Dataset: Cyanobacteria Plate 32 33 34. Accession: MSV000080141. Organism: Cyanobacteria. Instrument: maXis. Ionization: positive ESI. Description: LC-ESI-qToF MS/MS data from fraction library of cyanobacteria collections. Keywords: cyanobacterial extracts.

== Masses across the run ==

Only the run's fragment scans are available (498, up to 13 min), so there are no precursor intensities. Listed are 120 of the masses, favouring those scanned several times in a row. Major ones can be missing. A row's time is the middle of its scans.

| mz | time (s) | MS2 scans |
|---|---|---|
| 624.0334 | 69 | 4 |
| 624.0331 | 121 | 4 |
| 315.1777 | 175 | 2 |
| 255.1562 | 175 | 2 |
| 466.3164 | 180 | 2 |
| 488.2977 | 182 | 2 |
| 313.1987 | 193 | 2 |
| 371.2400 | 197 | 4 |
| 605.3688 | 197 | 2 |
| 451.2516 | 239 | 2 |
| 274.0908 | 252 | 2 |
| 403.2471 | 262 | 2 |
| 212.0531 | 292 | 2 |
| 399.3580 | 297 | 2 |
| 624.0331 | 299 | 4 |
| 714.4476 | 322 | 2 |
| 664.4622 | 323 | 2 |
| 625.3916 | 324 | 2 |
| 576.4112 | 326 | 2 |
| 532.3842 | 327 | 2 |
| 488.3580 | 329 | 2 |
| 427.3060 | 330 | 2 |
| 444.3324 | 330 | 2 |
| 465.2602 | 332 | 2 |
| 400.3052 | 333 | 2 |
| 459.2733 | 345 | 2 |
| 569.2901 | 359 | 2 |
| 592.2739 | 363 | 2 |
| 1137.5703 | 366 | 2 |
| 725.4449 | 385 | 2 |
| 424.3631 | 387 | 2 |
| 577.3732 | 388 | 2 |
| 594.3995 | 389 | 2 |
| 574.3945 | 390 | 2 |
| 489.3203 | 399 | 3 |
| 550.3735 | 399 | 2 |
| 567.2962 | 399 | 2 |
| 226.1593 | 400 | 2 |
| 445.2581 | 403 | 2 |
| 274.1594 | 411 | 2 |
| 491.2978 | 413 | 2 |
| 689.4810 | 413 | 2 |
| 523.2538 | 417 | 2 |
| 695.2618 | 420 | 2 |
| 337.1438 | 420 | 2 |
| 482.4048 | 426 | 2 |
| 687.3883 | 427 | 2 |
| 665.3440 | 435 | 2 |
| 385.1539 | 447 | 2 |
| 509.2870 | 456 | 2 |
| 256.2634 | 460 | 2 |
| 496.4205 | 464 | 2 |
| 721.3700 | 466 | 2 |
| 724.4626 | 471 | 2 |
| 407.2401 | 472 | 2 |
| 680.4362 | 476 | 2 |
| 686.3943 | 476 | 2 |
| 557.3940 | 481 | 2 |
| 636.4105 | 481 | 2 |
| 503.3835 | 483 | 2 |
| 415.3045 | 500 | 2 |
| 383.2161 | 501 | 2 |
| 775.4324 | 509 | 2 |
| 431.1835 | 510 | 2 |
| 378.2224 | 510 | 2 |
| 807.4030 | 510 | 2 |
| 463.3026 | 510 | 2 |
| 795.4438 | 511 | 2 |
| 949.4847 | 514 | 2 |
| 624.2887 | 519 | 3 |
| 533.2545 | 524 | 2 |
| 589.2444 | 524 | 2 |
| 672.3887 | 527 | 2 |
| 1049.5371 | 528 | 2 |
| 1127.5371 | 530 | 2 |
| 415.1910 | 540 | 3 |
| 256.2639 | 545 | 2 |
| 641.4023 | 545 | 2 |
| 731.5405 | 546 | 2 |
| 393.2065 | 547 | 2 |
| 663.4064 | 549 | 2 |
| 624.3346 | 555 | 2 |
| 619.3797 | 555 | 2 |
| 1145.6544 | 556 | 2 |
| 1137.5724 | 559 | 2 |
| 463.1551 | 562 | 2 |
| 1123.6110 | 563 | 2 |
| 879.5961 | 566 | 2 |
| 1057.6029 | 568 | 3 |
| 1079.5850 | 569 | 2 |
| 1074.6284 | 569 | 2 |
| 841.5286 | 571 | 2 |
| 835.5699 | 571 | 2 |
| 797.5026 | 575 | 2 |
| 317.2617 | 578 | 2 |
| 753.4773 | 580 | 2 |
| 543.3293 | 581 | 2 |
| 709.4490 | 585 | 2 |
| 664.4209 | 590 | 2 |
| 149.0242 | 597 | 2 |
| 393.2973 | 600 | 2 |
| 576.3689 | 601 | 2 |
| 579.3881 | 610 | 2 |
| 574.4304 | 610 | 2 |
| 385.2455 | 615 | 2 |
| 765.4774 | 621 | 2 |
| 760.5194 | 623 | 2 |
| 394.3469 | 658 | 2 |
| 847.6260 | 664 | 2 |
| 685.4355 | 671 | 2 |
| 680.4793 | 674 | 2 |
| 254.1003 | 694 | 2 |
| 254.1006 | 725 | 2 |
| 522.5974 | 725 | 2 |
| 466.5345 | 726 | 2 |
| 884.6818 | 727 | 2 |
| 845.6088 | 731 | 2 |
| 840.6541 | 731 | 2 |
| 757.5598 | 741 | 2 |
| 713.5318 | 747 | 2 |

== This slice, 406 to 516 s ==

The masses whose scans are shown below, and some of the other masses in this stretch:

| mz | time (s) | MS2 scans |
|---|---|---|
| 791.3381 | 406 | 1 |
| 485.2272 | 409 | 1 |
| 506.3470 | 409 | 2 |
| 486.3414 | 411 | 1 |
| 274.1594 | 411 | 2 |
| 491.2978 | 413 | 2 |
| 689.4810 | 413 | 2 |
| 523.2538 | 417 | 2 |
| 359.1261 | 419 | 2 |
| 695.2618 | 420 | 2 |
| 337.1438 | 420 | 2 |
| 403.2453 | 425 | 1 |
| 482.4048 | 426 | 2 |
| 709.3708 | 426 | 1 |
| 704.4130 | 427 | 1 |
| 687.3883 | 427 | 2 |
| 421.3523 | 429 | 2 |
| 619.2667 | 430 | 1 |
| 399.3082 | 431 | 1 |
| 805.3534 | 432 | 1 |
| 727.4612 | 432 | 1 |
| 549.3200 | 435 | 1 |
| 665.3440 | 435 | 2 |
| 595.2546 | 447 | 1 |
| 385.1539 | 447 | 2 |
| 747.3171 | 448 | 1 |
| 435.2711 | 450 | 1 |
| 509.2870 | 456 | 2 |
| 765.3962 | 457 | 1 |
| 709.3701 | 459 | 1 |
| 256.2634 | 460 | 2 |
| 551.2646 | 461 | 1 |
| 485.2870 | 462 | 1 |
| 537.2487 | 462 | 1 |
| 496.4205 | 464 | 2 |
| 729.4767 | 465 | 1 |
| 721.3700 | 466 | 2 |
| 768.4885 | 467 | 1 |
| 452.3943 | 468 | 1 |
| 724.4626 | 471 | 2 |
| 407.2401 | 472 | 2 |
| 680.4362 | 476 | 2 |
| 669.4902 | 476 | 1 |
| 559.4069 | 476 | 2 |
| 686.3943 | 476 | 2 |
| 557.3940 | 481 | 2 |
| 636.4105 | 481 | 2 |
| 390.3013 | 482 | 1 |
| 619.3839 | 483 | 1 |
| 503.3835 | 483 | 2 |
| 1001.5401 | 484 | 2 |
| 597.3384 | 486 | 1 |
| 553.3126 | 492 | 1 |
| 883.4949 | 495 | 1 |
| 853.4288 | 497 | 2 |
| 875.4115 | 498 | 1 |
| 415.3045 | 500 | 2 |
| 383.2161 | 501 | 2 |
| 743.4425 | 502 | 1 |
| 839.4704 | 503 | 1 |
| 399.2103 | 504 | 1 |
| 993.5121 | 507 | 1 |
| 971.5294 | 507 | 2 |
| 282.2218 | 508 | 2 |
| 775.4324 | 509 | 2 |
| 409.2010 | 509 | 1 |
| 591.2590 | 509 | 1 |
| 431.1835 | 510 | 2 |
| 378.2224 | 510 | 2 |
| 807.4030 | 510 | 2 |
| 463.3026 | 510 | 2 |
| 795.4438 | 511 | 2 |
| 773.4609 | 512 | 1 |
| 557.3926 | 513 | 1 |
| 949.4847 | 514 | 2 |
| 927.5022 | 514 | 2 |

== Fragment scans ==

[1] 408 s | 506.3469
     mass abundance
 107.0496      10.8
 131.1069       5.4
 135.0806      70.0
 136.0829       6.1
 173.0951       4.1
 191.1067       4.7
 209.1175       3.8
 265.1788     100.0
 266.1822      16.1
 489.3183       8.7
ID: Ion C29H48NO6+, likely [M+NH4]+ of C29H44O6; structure open. Estimated probability 1.00. Class: Benzene and substituted derivatives.
Peak assignments: 107.0496 = C7H7O+ | 131.1069 = C7H15O2+ | 135.0806 = C9H11O+ | 173.0951 = C12H13O+ | 191.1067 = C12H15O2+ | 265.1788 = C16H25O3+ | 489.3183 = C29H45O6+ (loss of NH3)

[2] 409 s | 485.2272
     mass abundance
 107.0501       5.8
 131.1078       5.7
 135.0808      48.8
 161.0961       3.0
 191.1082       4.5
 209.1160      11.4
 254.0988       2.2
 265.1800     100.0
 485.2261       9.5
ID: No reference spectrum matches. No confident formula. By mass alone: 135.0808 C9H11O+, 107.0501 C7H7O+.

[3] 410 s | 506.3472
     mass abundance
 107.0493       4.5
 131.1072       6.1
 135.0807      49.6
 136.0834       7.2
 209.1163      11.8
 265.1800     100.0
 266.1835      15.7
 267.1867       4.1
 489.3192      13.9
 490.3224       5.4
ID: Ion C29H48NO6+, likely [M+NH4]+ of C29H44O6; structure open. Estimated probability 1.00. Class: Benzene and substituted derivatives.
Peak assignments: 107.0493 = C7H7O+ | 131.1072 = C7H15O2+ | 135.0807 = C9H11O+ | 209.1163 = C12H17O3+ | 265.1800 = C16H25O3+ | 489.3192 = C29H45O6+ (loss of NH3)

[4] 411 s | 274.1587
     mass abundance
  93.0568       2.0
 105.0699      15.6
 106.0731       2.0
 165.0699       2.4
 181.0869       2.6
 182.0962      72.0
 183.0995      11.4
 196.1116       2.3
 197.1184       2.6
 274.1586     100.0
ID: Ion C20H20N+, likely [M+H]+ of C20H19N; structure open. Estimated probability 0.99. Class: Benzene and substituted derivatives.
Peak assignments: 105.0699 = C8H9+ | 182.0962 = C13H12N+ (loss of C7H8) | 274.1586 = C20H20N+ precursor

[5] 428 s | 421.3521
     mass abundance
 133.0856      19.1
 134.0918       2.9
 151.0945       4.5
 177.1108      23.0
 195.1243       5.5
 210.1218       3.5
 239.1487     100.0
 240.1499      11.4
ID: Ion C23H49O6+, likely [M+H]+ of C23H48O6; structure open. Estimated probability 0.93. Class: Organooxygen compounds.
Peak assignments: 239.1487 = C10H23O6+
Possible structures for C23H48O6 [M+H]+ (probability): 2-[2-[2-[2-(2-tridecoxyethoxy)ethoxy]ethoxy]ethoxy]ethanol, CCCCCCCCCCCCCOCCOCCOCCOCCOCCO (0.46) | CC(C)CC(C)CC(C)CC(C)COCCOCCOCCOCCOCCO (0.04) | CC(C)CC(C)CCCC(C)CCOCCOCCOCCOCCOCCO (0.03) | none of these (0.47)

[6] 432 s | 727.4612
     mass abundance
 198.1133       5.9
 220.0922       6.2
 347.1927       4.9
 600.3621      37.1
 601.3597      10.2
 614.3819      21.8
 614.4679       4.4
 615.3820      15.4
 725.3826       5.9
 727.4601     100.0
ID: Best ion formula, uncertain: C38H64N4NaO8+. Estimated probability 0.51.
Peak assignments: 198.1133 = C10H16NO3+ | 220.0922 = C7H14N3O5+ | 614.4679 = C37H62N2O5+• | 615.3820 = C32H54N3NaO7+• | 727.4601 = C38H64N4NaO8+ precursor

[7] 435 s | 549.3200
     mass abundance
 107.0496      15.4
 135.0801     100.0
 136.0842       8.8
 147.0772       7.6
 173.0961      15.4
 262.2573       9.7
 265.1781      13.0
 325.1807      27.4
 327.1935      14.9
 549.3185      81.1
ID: Best ion formula, uncertain: C34H45O6+. Estimated probability 0.54.
Peak assignments: 107.0496 = C7H7O+ | 135.0801 = C9H11O+ | 173.0961 = C12H13O+ | 265.1781 = C16H25O3+ | 325.1807 = C21H25O3+ | 327.1935 = C21H27O3+ | 549.3185 = C34H45O6+ precursor

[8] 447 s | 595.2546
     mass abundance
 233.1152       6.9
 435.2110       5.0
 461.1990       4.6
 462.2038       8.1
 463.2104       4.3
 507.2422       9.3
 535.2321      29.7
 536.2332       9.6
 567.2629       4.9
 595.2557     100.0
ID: Best ion formula, uncertain: C34H35N4O6+. This scan alone may not settle the call. Estimated probability 0.77.
Peak assignments: 233.1152 = C12H15N3O2+• | 461.1990 = C29H25N4O2+ | 507.2422 = C31H31N4O3+ (loss of C3H4O3) | 535.2321 = C32H31N4O4+ (loss of C2H4O2) | 567.2629 = C33H35N4O5+ (loss of CO) | 595.2557 = C34H35N4O6+ precursor
Possible structures for C34H34N4O6 [M+H]+ (probability): C=CC1=C(C)C(=O)N2CCc3c([nH]c(C=c4[nH]c5c(c4CCC(=O)O)CCC4=C(CC)C(=O)N=C4C=5)c3CCC(=O)O)C=C12 (0.07) | C=C(O)c1c(C)c2[nH]c1=CC1=C(C)C(=C(C)O)C(=N1)C=C1N=C(C=C3N=C(C=2)C(C)=C3CCC(=O)O)C(CCC(=O)O)=C1C (0.05) | none of these (0.88)

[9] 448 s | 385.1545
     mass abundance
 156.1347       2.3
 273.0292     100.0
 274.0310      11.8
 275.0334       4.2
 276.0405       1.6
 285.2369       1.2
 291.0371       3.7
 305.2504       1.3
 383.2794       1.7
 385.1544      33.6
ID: Likely 2-Ethylhexyl diphenyl phosphate, CCCCC(CC)COP(=O)(Oc1ccccc1)Oc1ccccc1 (C20H27O4P, [M+Na]+). Estimated probability 0.86. Class: Organic phosphoric acids and derivatives.
Peak assignments: 273.0292 = C12H11NaO4P+ | 385.1544 = C20H27NaO4P+ precursor
Possible structures for C20H27O4P [M+Na]+ (probability): 2-Ethylhexyl diphenyl phosphate, CCCCC(CC)COP(=O)(Oc1ccccc1)Oc1ccccc1 (0.86) | none of these (0.14)

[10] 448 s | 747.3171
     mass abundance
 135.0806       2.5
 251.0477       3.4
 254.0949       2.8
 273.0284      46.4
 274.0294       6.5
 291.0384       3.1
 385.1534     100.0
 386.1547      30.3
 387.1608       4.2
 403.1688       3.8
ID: Comes out with scan 9, and together they fit one molecule, C20H27O4P, as [M+Na]+ there and [2M+Na]+ here. So this ion is probably C40H54NaO8P2+.

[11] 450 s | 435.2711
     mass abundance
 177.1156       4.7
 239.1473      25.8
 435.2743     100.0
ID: Best ion formula, uncertain: C23H40NaO6+.
Peak assignments: 239.1473 = C10H23O6+ | 435.2743 = C23H40NaO6+ precursor

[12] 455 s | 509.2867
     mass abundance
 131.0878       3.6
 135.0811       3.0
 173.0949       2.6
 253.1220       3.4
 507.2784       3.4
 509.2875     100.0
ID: Best ion formula, uncertain: C29H42NaO6+. Estimated probability 0.75.
Peak assignments: 135.0811 = C9H11O+ | 173.0949 = C12H13O+ | 253.1220 = C17H17O2+ | 509.2875 = C29H42NaO6+ precursor

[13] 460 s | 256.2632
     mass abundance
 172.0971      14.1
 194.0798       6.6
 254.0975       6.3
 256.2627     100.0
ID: Best ion formula, uncertain: C16H34NO+.

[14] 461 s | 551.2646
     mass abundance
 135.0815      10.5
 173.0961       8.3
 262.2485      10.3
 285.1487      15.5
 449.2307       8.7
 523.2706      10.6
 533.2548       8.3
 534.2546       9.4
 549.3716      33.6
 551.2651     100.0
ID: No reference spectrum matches. No confident formula. Neutral losses: H2O to 533.2548, CO to 523.2706. By mass alone: 135.0815 C9H11O+.

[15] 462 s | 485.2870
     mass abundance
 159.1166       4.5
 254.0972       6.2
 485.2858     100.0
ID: The ion is C27H42NaO6+. This ion alone may not settle the call.

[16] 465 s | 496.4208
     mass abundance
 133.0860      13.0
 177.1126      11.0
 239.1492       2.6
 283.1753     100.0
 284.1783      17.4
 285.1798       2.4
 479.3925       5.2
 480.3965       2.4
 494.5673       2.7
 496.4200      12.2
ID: Ion C26H58NO7+, likely [M+NH4]+ of C26H54O7; structure open. Estimated probability 0.97.
Peak assignments: 283.1753 = C12H27O7+ | 479.3925 = C26H55O7+ (loss of NH3) | 496.4200 = C26H58NO7+ precursor
Possible structures for C26H54O7 [M+NH4]+ (probability): 3,6,9,12,15,18-Hexaoxadotriacontan-1-ol, CCCCCCCCCCCCCCOCCOCCOCCOCCOCCOCCO (0.28) | CCCCCCCCCCCCC(C)OCCOCCOCCOCCOCCOCCO (in silico) (0.05) | none of these (0.67)

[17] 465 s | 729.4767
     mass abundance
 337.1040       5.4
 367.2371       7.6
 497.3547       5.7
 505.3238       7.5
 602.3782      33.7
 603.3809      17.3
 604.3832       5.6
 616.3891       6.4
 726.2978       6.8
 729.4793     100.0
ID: Ion C38H66N4NaO8+, likely [M+Na]+ of C38H66N4O8; structure open. This scan alone may not settle the call. Estimated probability 0.73.
Peak assignments: 603.3809 = C31H54N3NaO7+• | 616.3891 = C32H55N3NaO7+ | 729.4793 = C38H66N4NaO8+ precursor

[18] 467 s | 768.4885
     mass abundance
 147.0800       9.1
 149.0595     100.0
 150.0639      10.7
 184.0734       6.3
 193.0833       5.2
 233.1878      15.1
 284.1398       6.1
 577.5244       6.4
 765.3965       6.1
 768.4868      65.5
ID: Ion C41H70NO12+, likely [M+NH4]+ of C41H66O12; structure open. Estimated probability 0.87. Class: Benzene and substituted derivatives.
Peak assignments: 147.0800 = C10H11O+ | 149.0595 = C9H9O2+ | 768.4868 = C41H70NO12+ precursor
Possible structures for C41H66O12 [M+NH4]+ (probability): CCCCCCCCc1ccc(OCCOCCOCCOCCOCCOCCOCCOCCOCCOCCOC(=O)c2ccccc2)cc1 (0.46) | CC(C)(C)CC(C)(C)c1ccc(OCCOCCOCCOCCOCCOCCOCCOCCOCCOCCOC(=O)c2ccccc2)cc1 (in silico) (0.07) | none of these (0.47)

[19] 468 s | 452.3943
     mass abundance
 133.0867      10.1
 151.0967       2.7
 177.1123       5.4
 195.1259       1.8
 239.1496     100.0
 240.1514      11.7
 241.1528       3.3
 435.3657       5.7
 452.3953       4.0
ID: [M+NH4]+ of C24H50O6; a weak lead is CCCCCCCCCCCCCCOCCOCCOCCOCCOCCO or something close to it. Estimated probability 0.51. Class: Organooxygen compounds.
Peak assignments: 239.1496 = C10H23O6+ | 435.3657 = C24H51O6+ (loss of NH3) | 452.3953 = C24H54NO6+ precursor
Possible structures for C24H50O6 [M+NH4]+ (probability): CCCCCCCCCCCCCCOCCOCCOCCOCCOCCO (0.43) | CCCCCCCCCCCCC(C)OCCOCCOCCOCCOCCO (in silico) (0.05) | none of these (0.52)

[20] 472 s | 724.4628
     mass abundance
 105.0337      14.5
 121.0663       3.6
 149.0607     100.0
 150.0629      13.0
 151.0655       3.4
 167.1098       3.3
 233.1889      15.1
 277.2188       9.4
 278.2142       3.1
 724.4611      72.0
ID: Ion C39H66NO11+, likely [M+NH4]+ of C39H62O11; structure open. Estimated probability 0.97.
Peak assignments: 105.0337 = C7H5O+ | 149.0607 = C9H9O2+ | 233.1889 = C16H25O+ | 724.4611 = C39H66NO11+ precursor
Possible structures for C39H62O11 [M+NH4]+ (probability): CCCCCCCCc1ccc(OCCOCCOCCOCCOCCOCCOCCOCCOCCOC(=O)c2ccccc2)cc1 (0.43) | CC(C)(C)CC(C)(C)c1ccc(OCCOCCOCCOCCOCCOCCOCCOCCOCCOC(=O)c2ccccc2)cc1 (in silico) (0.08) | none of these (0.49)

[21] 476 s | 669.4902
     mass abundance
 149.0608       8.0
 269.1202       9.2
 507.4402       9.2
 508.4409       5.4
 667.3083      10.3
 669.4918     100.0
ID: The ion is C36H70NaO9+. This ion alone may not settle the call.

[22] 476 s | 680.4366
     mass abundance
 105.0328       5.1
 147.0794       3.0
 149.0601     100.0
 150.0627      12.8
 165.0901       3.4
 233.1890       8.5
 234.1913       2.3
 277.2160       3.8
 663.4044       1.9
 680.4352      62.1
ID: Tentatively CCCCCCCCc1ccc(OCCOCCOCCOCCOCCOCCOCCOCCOC(=O)c2ccccc2)cc1 (C37H58O10, [M+NH4]+). Estimated probability 0.68.
Peak assignments: 105.0328 = C7H5O+ | 149.0601 = C9H9O2+ | 233.1890 = C16H25O+ | 680.4352 = C37H62NO10+ precursor
Possible structures for C37H58O10 [M+NH4]+ (probability): CCCCCCCCc1ccc(OCCOCCOCCOCCOCCOCCOCCOCCOC(=O)c2ccccc2)cc1 (0.68) | none of these (0.32)

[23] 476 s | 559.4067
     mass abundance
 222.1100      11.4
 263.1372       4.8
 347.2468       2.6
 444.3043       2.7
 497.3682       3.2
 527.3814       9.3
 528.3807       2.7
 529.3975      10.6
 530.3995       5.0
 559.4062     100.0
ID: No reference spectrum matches. No confident formula. Neutral losses: CH2O to 529.3975, CH4O to 527.3814.

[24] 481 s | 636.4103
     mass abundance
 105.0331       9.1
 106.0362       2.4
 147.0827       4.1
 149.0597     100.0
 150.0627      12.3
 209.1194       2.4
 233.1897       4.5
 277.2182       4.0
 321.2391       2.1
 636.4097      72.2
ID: Ion C35H58NO9+, likely [M+NH4]+ of C35H54O9; structure open. Estimated probability 0.89.
Peak assignments: 105.0331 = C7H5O+ | 149.0597 = C9H9O2+ | 233.1897 = C16H25O+ | 636.4097 = C35H58NO9+ precursor
Possible structures for C35H54O9 [M+NH4]+ (probability): CC(C)(C)CC(C)(C)c1ccc(OCCOCCOCCOCCOCCOCCOCCOC(=O)c2ccccc2)cc1 (in silico) (0.17) | CCCCCCCCc1ccc(OCCOCCOCCOCCOCCOCCOCCOC(=O)c2ccccc2)cc1 (0.04) | none of these (0.79)

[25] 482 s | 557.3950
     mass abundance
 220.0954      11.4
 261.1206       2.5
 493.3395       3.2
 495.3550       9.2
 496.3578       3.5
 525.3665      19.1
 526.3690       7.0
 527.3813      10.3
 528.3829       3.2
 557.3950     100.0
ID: Ion C31H54N2NaO5+, likely [M+Na]+ of C31H54N2O5; structure open. Estimated probability 0.99.
Peak assignments: 261.1206 = C12H18N2NaO3+ | 525.3665 = C30H50N2NaO4+ (loss of CH4O) | 527.3813 = C30H52N2NaO4+ (loss of CH2O) | 557.3950 = C31H54N2NaO5+ precursor
Possible structures for C31H54N2O5 [M+Na]+ (probability): CCCCCCCCCC(C)=CC(CC=CCCC(=O)N(C)C(COC)C(=O)N1CCCC1C(C)=O)OC (0.33) | none of these (0.67)

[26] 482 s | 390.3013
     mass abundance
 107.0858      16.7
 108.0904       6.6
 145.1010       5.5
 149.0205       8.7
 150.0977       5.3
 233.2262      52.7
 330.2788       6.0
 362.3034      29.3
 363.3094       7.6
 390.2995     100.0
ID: Best ion formula, uncertain: C24H40NO3+. Estimated probability 0.73.
Peak assignments: 107.0858 = C8H11+ | 145.1010 = C11H13+ | 233.2262 = C17H29+ | 330.2788 = C22H36NO+ (loss of C2H4O2) | 362.3034 = C23H40NO2+ (loss of CO) | 390.2995 = C24H40NO3+ precursor

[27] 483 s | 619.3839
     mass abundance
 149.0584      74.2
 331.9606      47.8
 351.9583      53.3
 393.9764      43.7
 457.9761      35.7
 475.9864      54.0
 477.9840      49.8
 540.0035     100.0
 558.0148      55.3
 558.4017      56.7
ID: Best ion formula, uncertain: C35H55O9+. This scan alone may not settle the call. Much of the strong signal is not assigned to this ion.

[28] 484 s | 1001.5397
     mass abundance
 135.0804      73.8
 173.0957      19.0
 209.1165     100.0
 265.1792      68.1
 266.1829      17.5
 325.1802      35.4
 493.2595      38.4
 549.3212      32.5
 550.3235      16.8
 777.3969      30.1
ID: Best ion formula, uncertain: C61H77O12+. Estimated probability 0.68.
Peak assignments: 135.0804 = C9H11O+ | 173.0957 = C12H13O+ | 209.1165 = C12H17O3+ | 265.1792 = C16H25O3+ | 325.1802 = C21H25O3+ | 493.2595 = C30H37O6+ | 777.3969 = C48H57O9+

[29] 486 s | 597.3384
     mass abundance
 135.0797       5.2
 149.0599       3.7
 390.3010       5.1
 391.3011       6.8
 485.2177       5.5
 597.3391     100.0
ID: Ion C33H50NaO8+, likely [M+Na]+ of C33H50O8; structure open. This ion alone may not settle the call. Estimated probability 0.78.
Peak assignments: 135.0797 = C9H11O+ | 149.0599 = C9H9O2+ | 391.3011 = C28H39O+ | 485.2177 = C25H34NaO8+ | 597.3391 = C33H50NaO8+ precursor

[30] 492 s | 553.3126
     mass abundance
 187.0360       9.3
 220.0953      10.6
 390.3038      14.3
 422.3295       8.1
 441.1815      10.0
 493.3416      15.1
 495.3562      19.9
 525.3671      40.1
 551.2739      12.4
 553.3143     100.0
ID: The ion is C31H46NaO7+. This ion alone may not settle the call. Much of the strong signal is not assigned to this ion.

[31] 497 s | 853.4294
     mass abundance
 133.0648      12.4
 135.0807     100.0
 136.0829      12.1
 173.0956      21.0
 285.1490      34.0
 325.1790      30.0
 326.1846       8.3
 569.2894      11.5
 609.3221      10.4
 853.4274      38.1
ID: Best ion formula, uncertain: C54H61O9+. Estimated probability 0.64.
Peak assignments: 133.0648 = C9H9O+ | 135.0807 = C9H11O+ | 173.0956 = C12H13O+ | 285.1490 = C18H21O3+ | 325.1790 = C21H25O3+ | 569.2894 = C36H41O6+ | 609.3221 = C39H45O6+ | 853.4274 = C54H61O9+ precursor
Possible structures for C54H60O9 [M+H]+ (probability): CC1(C)c2ccc(cc2)OCC(O)COc2ccc(cc2)C(C)(C)c2ccc(cc2)OCC(O)COc2ccc(cc2)C(C)(C)c2ccc(cc2)OCC(O)COc2ccc1cc2 (0.21) | C=C(C)c1ccc(OCC(O)COc2ccc(C(C)(C)c3ccc(OCC(O)COc4ccc(C(C)(C)c5ccc(OCC(O)COc6ccccc6)cc5)cc4)cc3)cc2)cc1 (in silico) (0.05) | CC(C)(c1ccc(O)cc1)c1ccc(OCC(O)COc2ccc(C(C)(C)c3ccc(OCC(O)COc4ccc(C(C)(C)c5ccc(OCC6CO6)cc5)cc4)cc3)cc2)cc1 (in silico) (0.04) | none of these (0.70)

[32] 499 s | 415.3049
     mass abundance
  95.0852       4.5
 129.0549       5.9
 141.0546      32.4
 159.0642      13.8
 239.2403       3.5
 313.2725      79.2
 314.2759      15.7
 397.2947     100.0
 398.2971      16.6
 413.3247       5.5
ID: Best ion formula, uncertain: C23H43O6+.
Peak assignments: 95.0852 = C7H11+ | 129.0549 = C6H9O3+ | 141.0546 = C7H9O3+ | 159.0642 = C7H11O4+ | 313.2725 = C19H37O3+ | 397.2947 = C23H41O5+ (loss of H2O)

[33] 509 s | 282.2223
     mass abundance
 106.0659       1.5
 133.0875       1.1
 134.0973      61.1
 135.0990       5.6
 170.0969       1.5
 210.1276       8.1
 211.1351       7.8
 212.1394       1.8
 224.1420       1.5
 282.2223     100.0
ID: Tentatively N-phenyl-4-(2,4,4-trimethylpentan-2-yl)aniline, CC(C)(C)CC(C)(C)c1ccc(Nc2ccccc2)cc1 (C20H27N, [M+H]+). Estimated probability 0.58. Class: Benzene and substituted derivatives.
Peak assignments: 134.0973 = C9H12N+ | 210.1276 = C15H16N+ (loss of C5H12) | 211.1351 = C15H17N+• | 282.2223 = C20H28N+ precursor
Possible structures for C20H27N [M+H]+ (probability): N-phenyl-4-(2,4,4-trimethylpentan-2-yl)aniline, CC(C)(C)CC(C)(C)c1ccc(Nc2ccccc2)cc1 (0.58) | DBDPA, CC(C)(C)c1ccc(Nc2ccc(C(C)(C)C)cc2)cc1 (0.10) | 4-(2-methylheptan-2-yl)-N-phenylaniline, CCCCCC(C)(C)c1ccc(Nc2ccccc2)cc1 (0.06) | none of these (0.26)

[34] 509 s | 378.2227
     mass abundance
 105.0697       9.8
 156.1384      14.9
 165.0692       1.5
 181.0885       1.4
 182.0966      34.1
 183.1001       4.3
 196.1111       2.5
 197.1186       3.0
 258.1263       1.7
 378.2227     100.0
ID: Tentatively 4-(1-phenylethyl)-N-[4-(1-phenylethyl)phenyl]aniline, CC(c1ccccc1)c1ccc(Nc2ccc(C(C)c3ccccc3)cc2)cc1 (C28H27N, [M+H]+). Estimated probability 0.68. Class: Benzene and substituted derivatives.
Peak assignments: 105.0697 = C8H9+ | 165.0692 = C13H9+ | 182.0966 = C13H12N+ | 196.1111 = C14H14N+ | 258.1263 = C19H16N+ | 378.2227 = C28H28N+ precursor
Possible structures for C28H27N [M+H]+ (probability): 4-(1-phenylethyl)-N-[4-(1-phenylethyl)phenyl]aniline, CC(c1ccccc1)c1ccc(Nc2ccc(C(C)c3ccccc3)cc2)cc1 (0.68) | none of these (0.32)

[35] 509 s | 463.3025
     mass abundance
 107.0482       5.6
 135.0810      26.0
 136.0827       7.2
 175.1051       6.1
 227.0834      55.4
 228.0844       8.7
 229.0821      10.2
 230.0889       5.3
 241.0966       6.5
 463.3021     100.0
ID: Best ion formula, uncertain: C25H44NaO6+.
Peak assignments: 107.0482 = C7H7O+ | 135.0810 = C9H11O+ | 463.3021 = C25H44NaO6+ precursor

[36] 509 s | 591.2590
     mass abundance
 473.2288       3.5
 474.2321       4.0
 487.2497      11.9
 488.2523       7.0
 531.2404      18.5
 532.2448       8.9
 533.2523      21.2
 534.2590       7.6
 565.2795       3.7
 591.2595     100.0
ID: Best ion formula, uncertain: C32H40NaO9+. This scan alone may not settle the call. Estimated probability 0.76.
Peak assignments: 487.2497 = C31H35O5+ | 531.2404 = C32H35O7+ | 591.2595 = C32H40NaO9+ precursor

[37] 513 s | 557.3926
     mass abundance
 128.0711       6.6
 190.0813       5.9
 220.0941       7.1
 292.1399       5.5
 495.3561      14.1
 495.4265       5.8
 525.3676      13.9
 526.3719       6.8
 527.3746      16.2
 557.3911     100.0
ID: Ion C31H54N2NaO5+, likely [M+Na]+ of C31H54N2O5; structure open. Estimated probability 0.94.
Peak assignments: 128.0711 = C6H10NO2+ | 220.0941 = C10H15NNaO3+ | 525.3676 = C30H50N2NaO4+ (loss of CH4O) | 557.3911 = C31H54N2NaO5+ precursor
Possible structures for C31H54N2O5 [M+Na]+ (probability): CCCCCCCCCC(C)=CC(CC=CCCC(=O)N(C)C(COC)C(=O)N1CCCC1C(C)=O)OC (0.33) | none of these (0.67)

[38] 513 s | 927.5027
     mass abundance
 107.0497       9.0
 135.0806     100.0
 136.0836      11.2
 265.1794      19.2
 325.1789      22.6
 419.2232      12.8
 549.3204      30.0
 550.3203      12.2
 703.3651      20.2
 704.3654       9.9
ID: Best ion formula, uncertain: C54H67N6O8+. Estimated probability 0.56.
Peak assignments: 107.0497 = C7H7O+ | 135.0806 = C9H11O+ | 265.1794 = C16H25O3+

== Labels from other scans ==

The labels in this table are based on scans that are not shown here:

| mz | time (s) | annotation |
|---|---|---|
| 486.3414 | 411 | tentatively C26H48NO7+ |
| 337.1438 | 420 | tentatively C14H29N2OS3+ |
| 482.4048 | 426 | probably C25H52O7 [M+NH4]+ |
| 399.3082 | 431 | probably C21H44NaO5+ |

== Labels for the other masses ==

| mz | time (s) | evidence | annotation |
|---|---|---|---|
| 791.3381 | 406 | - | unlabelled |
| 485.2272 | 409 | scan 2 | unlabelled |
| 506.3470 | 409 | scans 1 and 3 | probably C29H44O6 [M+NH4]+ |
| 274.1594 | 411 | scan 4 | probably C20H19N [M+H]+ |
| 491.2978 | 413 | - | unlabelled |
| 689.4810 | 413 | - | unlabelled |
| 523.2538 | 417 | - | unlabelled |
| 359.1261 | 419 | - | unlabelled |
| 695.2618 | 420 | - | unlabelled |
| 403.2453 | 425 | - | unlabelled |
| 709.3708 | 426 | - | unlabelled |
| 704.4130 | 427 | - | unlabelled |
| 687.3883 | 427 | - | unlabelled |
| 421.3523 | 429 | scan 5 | probably C23H48O6 [M+H]+ |
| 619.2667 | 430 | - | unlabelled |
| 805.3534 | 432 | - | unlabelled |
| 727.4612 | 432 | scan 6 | tentatively C38H64N4NaO8+ |
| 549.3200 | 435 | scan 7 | tentatively C34H45O6+ |
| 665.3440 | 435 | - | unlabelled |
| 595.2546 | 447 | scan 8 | tentatively C34H35N4O6+ |
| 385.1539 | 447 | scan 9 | likely 2-Ethylhexyl diphenyl phosphate, C20H27O4P [M+Na]+, usually a lab contaminant |
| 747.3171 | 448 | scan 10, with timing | probably [2M+Na]+ of the molecule that gives 385.1539 (likely 2-Ethylhexyl diphenyl phosphate), usually a lab contaminant |
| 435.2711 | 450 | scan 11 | tentatively C23H40NaO6+ |
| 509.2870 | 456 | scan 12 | tentatively C29H42NaO6+ |
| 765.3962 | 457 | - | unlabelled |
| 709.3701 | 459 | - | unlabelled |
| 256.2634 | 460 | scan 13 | tentatively C16H34NO+ |
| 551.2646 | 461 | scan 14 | unlabelled |
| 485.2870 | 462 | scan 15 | probably C27H42NaO6+ |
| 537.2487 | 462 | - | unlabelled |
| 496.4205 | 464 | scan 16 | probably C26H54O7 [M+NH4]+ |
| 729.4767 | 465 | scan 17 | probably C38H66N4O8 [M+Na]+ |
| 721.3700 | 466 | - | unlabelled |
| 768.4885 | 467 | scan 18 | probably C41H66O12 [M+NH4]+ |
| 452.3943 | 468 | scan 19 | tentatively CCCCCCCCCCCCCCOCCOCCOCCOCCOCCO or an isomer, C24H50O6 [M+NH4]+, usually a lab contaminant |
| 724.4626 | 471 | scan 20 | probably C39H62O11 [M+NH4]+ |
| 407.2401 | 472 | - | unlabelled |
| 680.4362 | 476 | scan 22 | tentatively CCCCCCCCc1ccc(OCCOCCOCCOCCOCCOCCOCCOCCOC(=O)c2ccccc2)cc1, C37H58O10 [M+NH4]+, usually a lab contaminant |
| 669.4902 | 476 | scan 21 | probably C36H70NaO9+ |
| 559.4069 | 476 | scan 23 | unlabelled |
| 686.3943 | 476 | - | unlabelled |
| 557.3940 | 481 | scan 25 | probably C31H54N2O5 [M+Na]+ |
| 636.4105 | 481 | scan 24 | probably C35H54O9 [M+NH4]+ |
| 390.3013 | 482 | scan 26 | tentatively C24H40NO3+ |
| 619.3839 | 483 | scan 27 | tentatively C35H55O9+ (the spectrum may be mixed) |
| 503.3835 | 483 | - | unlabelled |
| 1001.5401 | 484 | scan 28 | tentatively C61H77O12+ |
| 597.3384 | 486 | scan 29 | probably C33H50O8 [M+Na]+ |
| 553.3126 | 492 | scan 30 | probably C31H46NaO7+ (the spectrum may be mixed) |
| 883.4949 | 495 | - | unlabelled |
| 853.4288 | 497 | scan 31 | tentatively C54H61O9+ |
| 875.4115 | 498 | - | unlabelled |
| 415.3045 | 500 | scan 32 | tentatively C23H43O6+ |
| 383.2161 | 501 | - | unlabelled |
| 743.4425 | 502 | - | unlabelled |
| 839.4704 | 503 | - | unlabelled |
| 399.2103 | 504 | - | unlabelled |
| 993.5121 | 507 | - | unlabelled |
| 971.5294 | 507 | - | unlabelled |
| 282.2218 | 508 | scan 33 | tentatively N-phenyl-4-(2,4,4-trimethylpentan-2-yl)aniline, C20H27N [M+H]+, usually a lab contaminant |
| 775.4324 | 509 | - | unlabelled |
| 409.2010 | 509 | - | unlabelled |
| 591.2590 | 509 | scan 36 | tentatively C32H40NaO9+ |
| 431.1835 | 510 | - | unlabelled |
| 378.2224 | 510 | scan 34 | tentatively 4-(1-phenylethyl)-N-[4-(1-phenylethyl)phenyl]aniline, C28H27N [M+H]+, usually a lab contaminant |
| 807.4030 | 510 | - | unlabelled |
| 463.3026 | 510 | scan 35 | tentatively C25H44NaO6+ |
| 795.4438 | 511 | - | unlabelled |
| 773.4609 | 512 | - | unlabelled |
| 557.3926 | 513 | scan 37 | probably C31H54N2O5 [M+Na]+ |
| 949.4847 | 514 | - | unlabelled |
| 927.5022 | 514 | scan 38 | tentatively C54H67N6O8+ |

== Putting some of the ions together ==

- At 447 s, 2 masses probably come from one molecule, likely 2-Ethylhexyl diphenyl phosphate (C20H27O4P), usually a lab contaminant: 385.1539 [M+Na]+ and 747.3171 [2M+Na]+.